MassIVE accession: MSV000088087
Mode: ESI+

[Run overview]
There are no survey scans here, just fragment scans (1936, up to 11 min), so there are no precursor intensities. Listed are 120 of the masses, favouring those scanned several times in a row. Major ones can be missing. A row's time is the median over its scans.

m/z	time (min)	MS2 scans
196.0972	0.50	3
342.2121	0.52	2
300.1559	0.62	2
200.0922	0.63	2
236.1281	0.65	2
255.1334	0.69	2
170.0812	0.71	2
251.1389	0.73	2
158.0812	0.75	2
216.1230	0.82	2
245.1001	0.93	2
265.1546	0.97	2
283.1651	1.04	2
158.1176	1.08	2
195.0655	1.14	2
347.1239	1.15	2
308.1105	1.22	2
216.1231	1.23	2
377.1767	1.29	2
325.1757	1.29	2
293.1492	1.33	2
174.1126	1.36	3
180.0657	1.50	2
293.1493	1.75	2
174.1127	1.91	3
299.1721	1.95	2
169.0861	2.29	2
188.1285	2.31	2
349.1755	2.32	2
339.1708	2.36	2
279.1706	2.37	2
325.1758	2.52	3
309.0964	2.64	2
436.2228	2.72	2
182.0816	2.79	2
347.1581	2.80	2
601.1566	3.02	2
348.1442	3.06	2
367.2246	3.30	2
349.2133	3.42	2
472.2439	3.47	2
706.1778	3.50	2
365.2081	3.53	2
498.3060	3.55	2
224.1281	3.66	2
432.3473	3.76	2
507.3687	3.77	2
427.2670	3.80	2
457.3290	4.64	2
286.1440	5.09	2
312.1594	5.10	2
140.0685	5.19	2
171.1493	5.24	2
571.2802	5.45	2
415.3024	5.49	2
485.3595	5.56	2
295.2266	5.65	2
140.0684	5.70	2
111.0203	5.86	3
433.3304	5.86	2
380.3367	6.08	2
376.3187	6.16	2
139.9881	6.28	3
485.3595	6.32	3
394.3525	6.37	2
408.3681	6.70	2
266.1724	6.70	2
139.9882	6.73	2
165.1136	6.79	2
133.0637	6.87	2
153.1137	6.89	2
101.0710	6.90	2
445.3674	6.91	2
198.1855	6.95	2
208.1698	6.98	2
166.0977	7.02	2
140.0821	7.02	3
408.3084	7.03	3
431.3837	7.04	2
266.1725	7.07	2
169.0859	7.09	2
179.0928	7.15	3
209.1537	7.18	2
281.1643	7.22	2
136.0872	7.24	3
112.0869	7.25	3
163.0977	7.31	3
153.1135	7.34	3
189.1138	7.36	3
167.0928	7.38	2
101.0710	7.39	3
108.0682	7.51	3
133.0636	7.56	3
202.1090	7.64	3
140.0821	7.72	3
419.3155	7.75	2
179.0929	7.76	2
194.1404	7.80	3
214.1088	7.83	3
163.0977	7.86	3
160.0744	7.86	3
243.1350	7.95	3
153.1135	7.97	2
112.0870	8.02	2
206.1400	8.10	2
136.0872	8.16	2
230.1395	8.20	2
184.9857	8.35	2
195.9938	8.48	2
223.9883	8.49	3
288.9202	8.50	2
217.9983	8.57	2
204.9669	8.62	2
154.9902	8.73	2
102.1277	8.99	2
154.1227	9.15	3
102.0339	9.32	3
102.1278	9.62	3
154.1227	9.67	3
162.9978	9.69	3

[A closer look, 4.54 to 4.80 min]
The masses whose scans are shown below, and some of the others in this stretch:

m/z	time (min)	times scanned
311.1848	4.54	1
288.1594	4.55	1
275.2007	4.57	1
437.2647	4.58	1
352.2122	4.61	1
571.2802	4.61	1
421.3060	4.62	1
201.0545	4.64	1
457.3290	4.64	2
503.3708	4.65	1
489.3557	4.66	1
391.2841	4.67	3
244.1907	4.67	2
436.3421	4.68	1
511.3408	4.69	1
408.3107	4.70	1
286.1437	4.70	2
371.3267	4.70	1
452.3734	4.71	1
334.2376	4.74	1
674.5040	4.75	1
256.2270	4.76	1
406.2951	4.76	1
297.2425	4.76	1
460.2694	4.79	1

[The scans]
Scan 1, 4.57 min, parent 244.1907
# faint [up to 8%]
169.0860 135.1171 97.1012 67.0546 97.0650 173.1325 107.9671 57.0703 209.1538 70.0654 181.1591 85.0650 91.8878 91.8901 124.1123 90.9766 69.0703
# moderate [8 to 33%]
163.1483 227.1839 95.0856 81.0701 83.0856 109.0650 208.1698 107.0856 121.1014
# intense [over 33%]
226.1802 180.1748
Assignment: C13H26NO3+; most likely C13H25NO3 as [M+H]+. No structure assigned. Estimated probability 0.95. Likely class: Fatty Acyls.
Peak assignments: 226.1802 C13H24NO2+ loss of H2O; 209.1538 C13H21O2+ loss of H2O + NH3; 208.1698 C13H22NO+ loss of 2 H2O; 181.1591 C12H21O+ loss of CH5NO2; 180.1748 C12H22N+ loss of CH2O2 + H2O; 173.1325 C13H17+; 163.1483 C12H19+; 135.1171 C10H15+; 124.1123 C8H14N+; 121.1014 C9H13+; 109.0650 C7H9O+; 107.0856 C8H11+; 97.1012 C7H13+; 97.0650 C6H9O+; 95.0856 C7H11+; 85.0650 C5H9O+; 83.0856 C6H11+; 81.0701 C6H9+; 70.0654 C4H8N+; 69.0703 C5H9+; 67.0546 C5H7+; 57.0703 C4H9+
Ranked candidates for C13H25NO3 [M+H]+: 13-amino-13-oxotridecanoic acid, NC(=O)CCCCCCCCCCCC(=O)O (in silico) (0.21); something else (0.79)

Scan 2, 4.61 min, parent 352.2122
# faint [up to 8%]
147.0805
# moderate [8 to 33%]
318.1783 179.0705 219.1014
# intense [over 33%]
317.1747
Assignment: C19H30NO5+; most likely C19H26O5 as [M+NH4]+. No structure assigned. Estimated probability 0.98.
Peak assignments: 317.1747 C19H25O4+ loss of H2O + NH3; 219.1014 C13H15O3+; 179.0705 C10H11O3+; 147.0805 C10H11O+

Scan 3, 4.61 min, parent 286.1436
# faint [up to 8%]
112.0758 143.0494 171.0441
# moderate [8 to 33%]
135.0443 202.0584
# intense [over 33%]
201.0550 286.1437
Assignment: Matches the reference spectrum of Piperine. Formula C17H19NO3, ion [M+H]+, structure O=C(C=CC=Cc1ccc2c(c1)OCO2)N1CCCCC1. Isomers are not excluded. Belongs to Alkaloids and derivatives.
Peak assignments: 286.1437 C17H20NO3+ precursor; 201.0550 C12H9O3+ loss of C5H11N; 171.0441 C11H7O2+; 143.0494 C10H7O+; 135.0443 C8H7O2+; 112.0758 C6H10NO+

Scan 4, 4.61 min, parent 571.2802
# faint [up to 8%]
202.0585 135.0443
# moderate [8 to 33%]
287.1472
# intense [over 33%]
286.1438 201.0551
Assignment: The ion is C34H39N2O6+. Estimated probability 1.00. Likely class: Benzodioxoles.
Peak assignments: 286.1438 C17H20NO3+; 201.0551 C12H9O3+; 135.0443 C8H7O2+

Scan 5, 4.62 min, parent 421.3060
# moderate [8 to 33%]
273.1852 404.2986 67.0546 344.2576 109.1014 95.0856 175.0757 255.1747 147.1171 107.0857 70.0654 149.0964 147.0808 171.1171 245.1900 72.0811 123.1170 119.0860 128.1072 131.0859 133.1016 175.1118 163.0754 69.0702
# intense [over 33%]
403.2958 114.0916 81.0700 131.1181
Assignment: C24H41N2O4+; most likely C24H40N2O4 as [M+H]+. No structure assigned. Estimated probability 0.81.
Peak assignments: 403.2958 C24H39N2O3+ loss of H2O; 344.2576 C22H34NO2+ loss of C2H7NO2; 273.1852 C18H25O2+; 245.1900 C17H25O+; 175.1118 C12H15O+; 175.0757 C11H11O2+; 171.1171 C13H15+; 163.0754 C10H11O2+; 149.0964 C10H13O+; 147.1171 C11H15+; 147.0808 C10H11O+; 133.1016 C10H13+; 131.1181 C6H15N2O+; 131.0859 C10H11+; 128.1072 C7H14NO+; 123.1170 C9H15+; 119.0860 C9H11+; 114.0916 C6H12NO+; 109.1014 C8H13+; 107.0857 C8H11+; 95.0856 C7H11+; 81.0700 C6H9+; 72.0811 C4H10N+; 70.0654 C4H8N+; 69.0702 C5H9+; 67.0546 C5H7+

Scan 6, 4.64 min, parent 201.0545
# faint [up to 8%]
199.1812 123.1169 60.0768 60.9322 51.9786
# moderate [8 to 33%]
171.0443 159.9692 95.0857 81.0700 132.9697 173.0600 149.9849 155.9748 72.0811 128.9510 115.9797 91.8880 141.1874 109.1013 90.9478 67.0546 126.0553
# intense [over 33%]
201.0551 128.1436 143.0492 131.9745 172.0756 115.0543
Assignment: The ion is C12H9O3+.

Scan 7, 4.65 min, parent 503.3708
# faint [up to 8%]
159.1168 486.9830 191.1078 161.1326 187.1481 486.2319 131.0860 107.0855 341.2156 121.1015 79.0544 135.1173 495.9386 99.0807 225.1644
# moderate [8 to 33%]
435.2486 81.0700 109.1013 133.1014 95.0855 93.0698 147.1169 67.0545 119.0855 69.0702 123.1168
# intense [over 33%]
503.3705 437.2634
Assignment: Small ions: 161.1326 C12H17+, 159.1168 C12H15+, 147.1169 C11H15+, 135.1173 C10H15+, 133.1014 C10H13+, 131.0860 C10H11+, 123.1168 C9H15+, 121.1015 C9H13+, 119.0855 C9H11+, 109.1013 C8H13+, 107.0855 C8H11+, 99.0807 C6H11O+, 95.0855 C7H11+, 93.0698 C7H9+, 81.0700 C6H9+, 79.0544 C6H7+, 69.0702 C5H9+, 67.0545 C5H7+.

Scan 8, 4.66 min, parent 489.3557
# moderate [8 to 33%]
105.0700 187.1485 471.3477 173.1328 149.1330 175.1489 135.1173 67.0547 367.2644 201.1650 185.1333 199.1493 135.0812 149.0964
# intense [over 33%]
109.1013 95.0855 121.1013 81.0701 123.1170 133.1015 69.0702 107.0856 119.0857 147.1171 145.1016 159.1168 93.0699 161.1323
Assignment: The ion is C30H49O5+. Estimated probability 1.00. Likely class: Prenol lipids.
Peak assignments: 471.3477 C30H47O4+ loss of H2O; 201.1650 C15H21+; 199.1493 C15H19+; 187.1485 C14H19+; 185.1333 C14H17+; 175.1489 C13H19+; 173.1328 C13H17+; 161.1323 C12H17+; 159.1168 C12H15+; 149.1330 C11H17+; 149.0964 C10H13O+; 147.1171 C11H15+; 145.1016 C11H13+; 135.1173 C10H15+; 135.0812 C9H11O+; 133.1015 C10H13+; 123.1170 C9H15+; 121.1013 C9H13+; 119.0857 C9H11+; 109.1013 C8H13+; 107.0856 C8H11+; 105.0700 C8H9+; 95.0855 C7H11+; 93.0699 C7H9+; 81.0701 C6H9+; 69.0702 C5H9+; 67.0547 C5H7+

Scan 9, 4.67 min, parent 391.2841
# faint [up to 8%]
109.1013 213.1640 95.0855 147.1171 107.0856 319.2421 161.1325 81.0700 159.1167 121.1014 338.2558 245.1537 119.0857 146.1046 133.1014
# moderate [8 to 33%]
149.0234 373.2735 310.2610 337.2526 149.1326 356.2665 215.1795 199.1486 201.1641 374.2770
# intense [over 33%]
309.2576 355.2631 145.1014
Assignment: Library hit: 12-Ketolithocholic acid; C24H38O4; [M+H]+; CC(CCC(=O)O)C1CCC2C3CCC4CC(O)CCC4(C)C3CC(=O)C12C. No standard was run, so an isomer is possible. Belongs to Lipids and lipid-like molecules / Steroids and steroid derivatives.
Peak assignments: 373.2735 C24H37O3+ loss of H2O; 355.2631 C24H35O2+ loss of 2 H2O; 337.2526 C24H33O+ loss of 3 H2O; 319.2421 C24H31+; 309.2576 C23H33+; 245.1537 C16H21O2+; 215.1795 C16H23+; 213.1640 C16H21+; 201.1641 C15H21+; 199.1486 C15H19+; 161.1325 C12H17+; 159.1167 C12H15+; 149.1326 C11H17+; 147.1171 C11H15+; 145.1014 C11H13+; 133.1014 C10H13+; 121.1014 C9H13+; 119.0857 C9H11+; 109.1013 C8H13+; 107.0856 C8H11+; 95.0855 C7H11+; 81.0700 C6H9+

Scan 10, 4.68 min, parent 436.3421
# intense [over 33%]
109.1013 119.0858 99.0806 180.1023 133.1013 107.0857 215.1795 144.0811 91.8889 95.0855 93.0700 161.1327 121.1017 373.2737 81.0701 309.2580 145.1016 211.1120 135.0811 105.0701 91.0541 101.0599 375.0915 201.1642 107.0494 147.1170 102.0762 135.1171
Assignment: The ion is C26H46NO4+. Estimated probability 0.95.
Peak assignments: 373.2737 C24H37O3+; 309.2580 C23H33+; 215.1795 C16H23+; 211.1120 C15H15O+; 201.1642 C15H21+; 180.1023 C10H14NO2+; 161.1327 C12H17+; 147.1170 C11H15+; 145.1016 C11H13+; 135.1171 C10H15+; 135.0811 C9H11O+; 133.1013 C10H13+; 121.1017 C9H13+; 119.0858 C9H11+; 109.1013 C8H13+; 107.0857 C8H11+; 107.0494 C7H7O+; 105.0701 C8H9+; 101.0599 C5H9O2+; 99.0806 C6H11O+; 95.0855 C7H11+; 93.0700 C7H9+; 91.0541 C7H7+; 81.0701 C6H9+

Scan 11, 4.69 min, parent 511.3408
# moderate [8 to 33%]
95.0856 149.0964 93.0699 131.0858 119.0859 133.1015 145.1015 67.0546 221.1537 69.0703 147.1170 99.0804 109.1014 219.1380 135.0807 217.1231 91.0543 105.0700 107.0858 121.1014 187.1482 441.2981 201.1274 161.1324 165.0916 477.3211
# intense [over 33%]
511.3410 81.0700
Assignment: The ion is C30H48NaO5+. Another ion of the same compound would help confirm this. Estimated probability 0.94.
Peak assignments: 511.3410 C30H48NaO5+ precursor; 441.2981 C26H42NaO4+ loss of C4H6O; 221.1537 C14H21O2+; 219.1380 C14H19O2+; 217.1231 C14H17O2+; 201.1274 C14H17O+; 187.1482 C14H19+; 165.0916 C10H13O2+; 161.1324 C12H17+; 149.0964 C10H13O+; 147.1170 C11H15+; 145.1015 C11H13+; 135.0807 C9H11O+; 133.1015 C10H13+; 131.0858 C10H11+; 121.1014 C9H13+; 119.0859 C9H11+; 109.1014 C8H13+; 107.0858 C8H11+; 105.0700 C8H9+; 99.0804 C6H11O+; 95.0856 C7H11+; 93.0699 C7H9+; 91.0543 C7H7+; 81.0700 C6H9+; 69.0703 C5H9+; 67.0546 C5H7+

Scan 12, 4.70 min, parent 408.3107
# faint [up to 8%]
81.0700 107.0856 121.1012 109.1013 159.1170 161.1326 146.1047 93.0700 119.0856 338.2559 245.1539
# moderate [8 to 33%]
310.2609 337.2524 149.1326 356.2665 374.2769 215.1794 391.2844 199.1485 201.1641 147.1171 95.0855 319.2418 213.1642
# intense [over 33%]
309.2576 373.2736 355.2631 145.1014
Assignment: Tentative: 12-Ketolithocholic acid (C24H38O4, [M+NH4]+), C1C(=O)C2(C)C(C(C)CCC(=O)O)CCC2C2CCC3CC(O)CCC3(C)C12, or a close isomer. Compound class: Steroids and steroid derivatives.
Peak assignments: 391.2844 C24H39O4+ loss of NH3; 373.2736 C24H37O3+ loss of H2O + NH3; 355.2631 C24H35O2+ loss of 2 H2O + NH3; 337.2524 C24H33O+; 309.2576 C23H33+; 215.1794 C16H23+; 213.1642 C16H21+; 201.1641 C15H21+; 199.1485 C15H19+; 161.1326 C12H17+; 159.1170 C12H15+; 149.1326 C11H17+; 147.1171 C11H15+; 145.1014 C11H13+; 121.1012 C9H13+; 119.0856 C9H11+; 109.1013 C8H13+; 107.0856 C8H11+; 95.0855 C7H11+; 93.0700 C7H9+; 81.0700 C6H9+

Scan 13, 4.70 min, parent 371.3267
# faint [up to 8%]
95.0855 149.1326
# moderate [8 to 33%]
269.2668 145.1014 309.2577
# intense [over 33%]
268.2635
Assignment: Level 3: C21H43N2O3 | [M]+ | Myristamidopropyl betaine or isomer | CCCCCCCCCCCCCC(=O)NCCC[N+](C)(C)CC(=O)O The spectrum does not place double bonds or branches.
Peak assignments: 268.2635 C17H34NO+; 95.0855 C7H11+

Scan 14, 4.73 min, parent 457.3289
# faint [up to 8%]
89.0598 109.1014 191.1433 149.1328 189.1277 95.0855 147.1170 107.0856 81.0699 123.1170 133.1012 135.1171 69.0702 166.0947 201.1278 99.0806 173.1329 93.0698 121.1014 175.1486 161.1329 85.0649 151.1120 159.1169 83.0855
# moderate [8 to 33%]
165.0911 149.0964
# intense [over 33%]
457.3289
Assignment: Tentative composition C27H46NaO4+. This scan alone may not settle the call. Estimated probability 0.70.
Peak assignments: 457.3289 C27H46NaO4+ precursor; 201.1278 C14H17O+; 191.1433 C13H19O+; 189.1277 C13H17O+; 175.1486 C13H19+; 173.1329 C13H17+; 165.0911 C10H13O2+; 161.1329 C12H17+; 159.1169 C12H15+; 151.1120 C10H15O+; 149.1328 C11H17+; 149.0964 C10H13O+; 147.1170 C11H15+; 135.1171 C10H15+; 133.1012 C10H13+; 123.1170 C9H15+; 121.1014 C9H13+; 109.1014 C8H13+; 107.0856 C8H11+; 99.0806 C6H11O+; 95.0855 C7H11+; 93.0698 C7H9+; 85.0649 C5H9O+; 83.0855 C6H11+; 81.0699 C6H9+; 69.0702 C5H9+
Ranked candidates for C27H46O4 [M+Na]+: Cc1c(C)c2c(c(C)c1O)CCC(C)(CCCC(C)CCCC(C)(O)CCC(C)O)O2 (in silico) (0.09); Cc1cc(O)cc2c1OC(C)(CCCC(C)CCCC(C)CCCC(CO)CO)CC2 (0.04); something else (0.87)

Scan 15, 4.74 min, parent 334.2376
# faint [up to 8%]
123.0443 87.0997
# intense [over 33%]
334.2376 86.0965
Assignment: C20H32NO3+; most likely C20H31NO3 as [M+H]+. No structure assigned. Estimated probability 0.94. Likely class: Piperidines.
Peak assignments: 334.2376 C20H32NO3+ precursor; 123.0443 C7H7O2+; 86.0965 C5H12N+
Ranked candidates for C20H31NO3 [M+H]+: O=C(CCCCCCCCc1ccc(O)c(O)c1)N1CCCCC1 (in silico) (0.22); something else (0.78)

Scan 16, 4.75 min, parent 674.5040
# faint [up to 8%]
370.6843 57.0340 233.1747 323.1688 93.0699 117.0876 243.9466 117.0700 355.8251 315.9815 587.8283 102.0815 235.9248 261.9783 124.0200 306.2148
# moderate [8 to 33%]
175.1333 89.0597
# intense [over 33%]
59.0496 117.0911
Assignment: [M+NH4]+ of C33H68O12, probably PPG (11), CC(O)COC(C)COC(C)COC(C)COC(C)COC(C)COC(C)COC(C)COC(C)COC(C)COC(C)CO. Estimated probability 0.77.
Peak assignments: 233.1747 C12H25O4+; 175.1333 C9H19O3+; 117.0911 C6H13O2+; 117.0700 C9H9+; 93.0699 C7H9+; 89.0597 C4H9O2+; 59.0496 C3H7O+; 57.0340 C3H5O+
Ranked candidates for C33H68O12 [M+NH4]+: PPG (11), CC(O)COC(C)COC(C)COC(C)COC(C)COC(C)COC(C)COC(C)COC(C)COC(C)COC(C)CO (0.77); something else (0.23)

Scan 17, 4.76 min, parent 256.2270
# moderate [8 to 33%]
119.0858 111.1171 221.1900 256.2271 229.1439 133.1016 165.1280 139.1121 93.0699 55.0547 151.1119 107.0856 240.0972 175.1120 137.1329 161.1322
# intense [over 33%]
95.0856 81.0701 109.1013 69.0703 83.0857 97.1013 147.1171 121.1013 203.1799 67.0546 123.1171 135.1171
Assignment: The ion is C15H30NO2+. Estimated probability 1.00.
Peak assignments: 256.2271 C15H30NO2+ precursor; 221.1900 C15H25O+ loss of H2O + NH3; 203.1799 C15H23+ loss of 2 H2O + NH3; 161.1322 C12H17+; 139.1121 C9H15O+; 137.1329 C10H17+; 135.1171 C10H15+; 133.1016 C10H13+; 123.1171 C9H15+; 121.1013 C9H13+; 119.0858 C9H11+; 111.1171 C8H15+; 109.1013 C8H13+; 107.0856 C8H11+; 97.1013 C7H13+; 95.0856 C7H11+; 93.0699 C7H9+; 83.0857 C6H11+; 81.0701 C6H9+; 69.0703 C5H9+; 67.0546 C5H7+; 55.0547 C4H7+

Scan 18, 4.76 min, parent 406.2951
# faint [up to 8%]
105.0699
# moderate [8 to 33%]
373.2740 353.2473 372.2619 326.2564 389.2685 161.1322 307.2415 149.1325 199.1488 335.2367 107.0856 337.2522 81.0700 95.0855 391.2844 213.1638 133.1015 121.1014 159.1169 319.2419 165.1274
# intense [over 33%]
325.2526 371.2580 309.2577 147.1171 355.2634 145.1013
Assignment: The ion is C24H40NO4+. Estimated probability 1.00. Likely class: Steroids and steroid derivatives.
Peak assignments: 389.2685 C24H37O4+ loss of NH3; 371.2580 C24H35O3+ loss of H2O + NH3; 353.2473 C24H33O2+ loss of 2 H2O + NH3; 335.2367 C24H31O+; 325.2526 C23H33O+; 309.2577 C23H33+; 307.2415 C23H31+; 213.1638 C16H21+; 199.1488 C15H19+; 165.1274 C11H17O+; 161.1322 C12H17+; 159.1169 C12H15+; 149.1325 C11H17+; 147.1171 C11H15+; 145.1013 C11H13+; 133.1015 C10H13+; 121.1014 C9H13+; 107.0856 C8H11+; 105.0699 C8H9+; 95.0855 C7H11+; 81.0700 C6H9+

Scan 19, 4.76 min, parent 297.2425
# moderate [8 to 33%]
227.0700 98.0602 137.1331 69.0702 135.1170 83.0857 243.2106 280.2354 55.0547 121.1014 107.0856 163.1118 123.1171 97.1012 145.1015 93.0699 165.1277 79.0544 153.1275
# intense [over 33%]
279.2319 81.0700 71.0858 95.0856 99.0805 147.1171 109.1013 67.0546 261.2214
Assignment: The ion is C18H33O3+. Estimated probability 1.00.
Peak assignments: 279.2319 C18H31O2+ loss of H2O; 261.2214 C18H29O+ loss of 2 H2O; 243.2106 C18H27+ loss of 3 H2O; 165.1277 C11H17O+; 163.1118 C11H15O+; 153.1275 C10H17O+; 147.1171 C11H15+; 145.1015 C11H13+; 137.1331 C10H17+; 135.1170 C10H15+; 123.1171 C9H15+; 121.1014 C9H13+; 109.1013 C8H13+; 107.0856 C8H11+; 99.0805 C6H11O+; 97.1012 C7H13+; 95.0856 C7H11+; 93.0699 C7H9+; 83.0857 C6H11+; 81.0700 C6H9+; 79.0544 C6H7+; 71.0858 C5H11+; 69.0702 C5H9+; 67.0546 C5H7+; 55.0547 C4H7+

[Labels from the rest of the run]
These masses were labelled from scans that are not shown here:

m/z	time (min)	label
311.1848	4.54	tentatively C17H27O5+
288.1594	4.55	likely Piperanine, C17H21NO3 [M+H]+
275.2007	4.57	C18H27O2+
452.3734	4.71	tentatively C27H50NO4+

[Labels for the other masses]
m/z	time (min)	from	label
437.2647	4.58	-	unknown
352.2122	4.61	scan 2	probably C19H26O5 [M+NH4]+
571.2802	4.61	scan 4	C34H39N2O6+
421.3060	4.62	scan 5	probably C24H40N2O4 [M+H]+
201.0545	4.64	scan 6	probably C12H9O3+
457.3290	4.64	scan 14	tentatively C27H46NaO4+
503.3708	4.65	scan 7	unknown
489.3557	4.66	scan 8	C30H49O5+
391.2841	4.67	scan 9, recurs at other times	putatively 12-Ketolithocholic acid, C24H38O4 [M+H]+ (perhaps background, or a peak's tail)
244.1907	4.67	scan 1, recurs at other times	probably C13H25NO3 [M+H]+ (perhaps background, or a peak's tail)
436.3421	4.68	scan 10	C26H46NO4+
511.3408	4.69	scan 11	probably C30H48NaO5+
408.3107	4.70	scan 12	tentatively 12-Ketolithocholic acid or an isomer, C24H38O4 [M+NH4]+
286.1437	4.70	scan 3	putatively Piperine, C17H19NO3 [M+H]+
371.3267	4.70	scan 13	tentatively Myristamidopropyl betaine or an isomer, C21H43N2O3 [M]+, usually a lab contaminant
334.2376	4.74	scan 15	probably C20H31NO3 [M+H]+
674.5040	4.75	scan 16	likely PPG (11), C33H68O12 [M+NH4]+, usually a lab contaminant
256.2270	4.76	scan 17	C15H30NO2+
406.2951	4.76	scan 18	C24H40NO4+
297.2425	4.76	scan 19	C18H33O3+
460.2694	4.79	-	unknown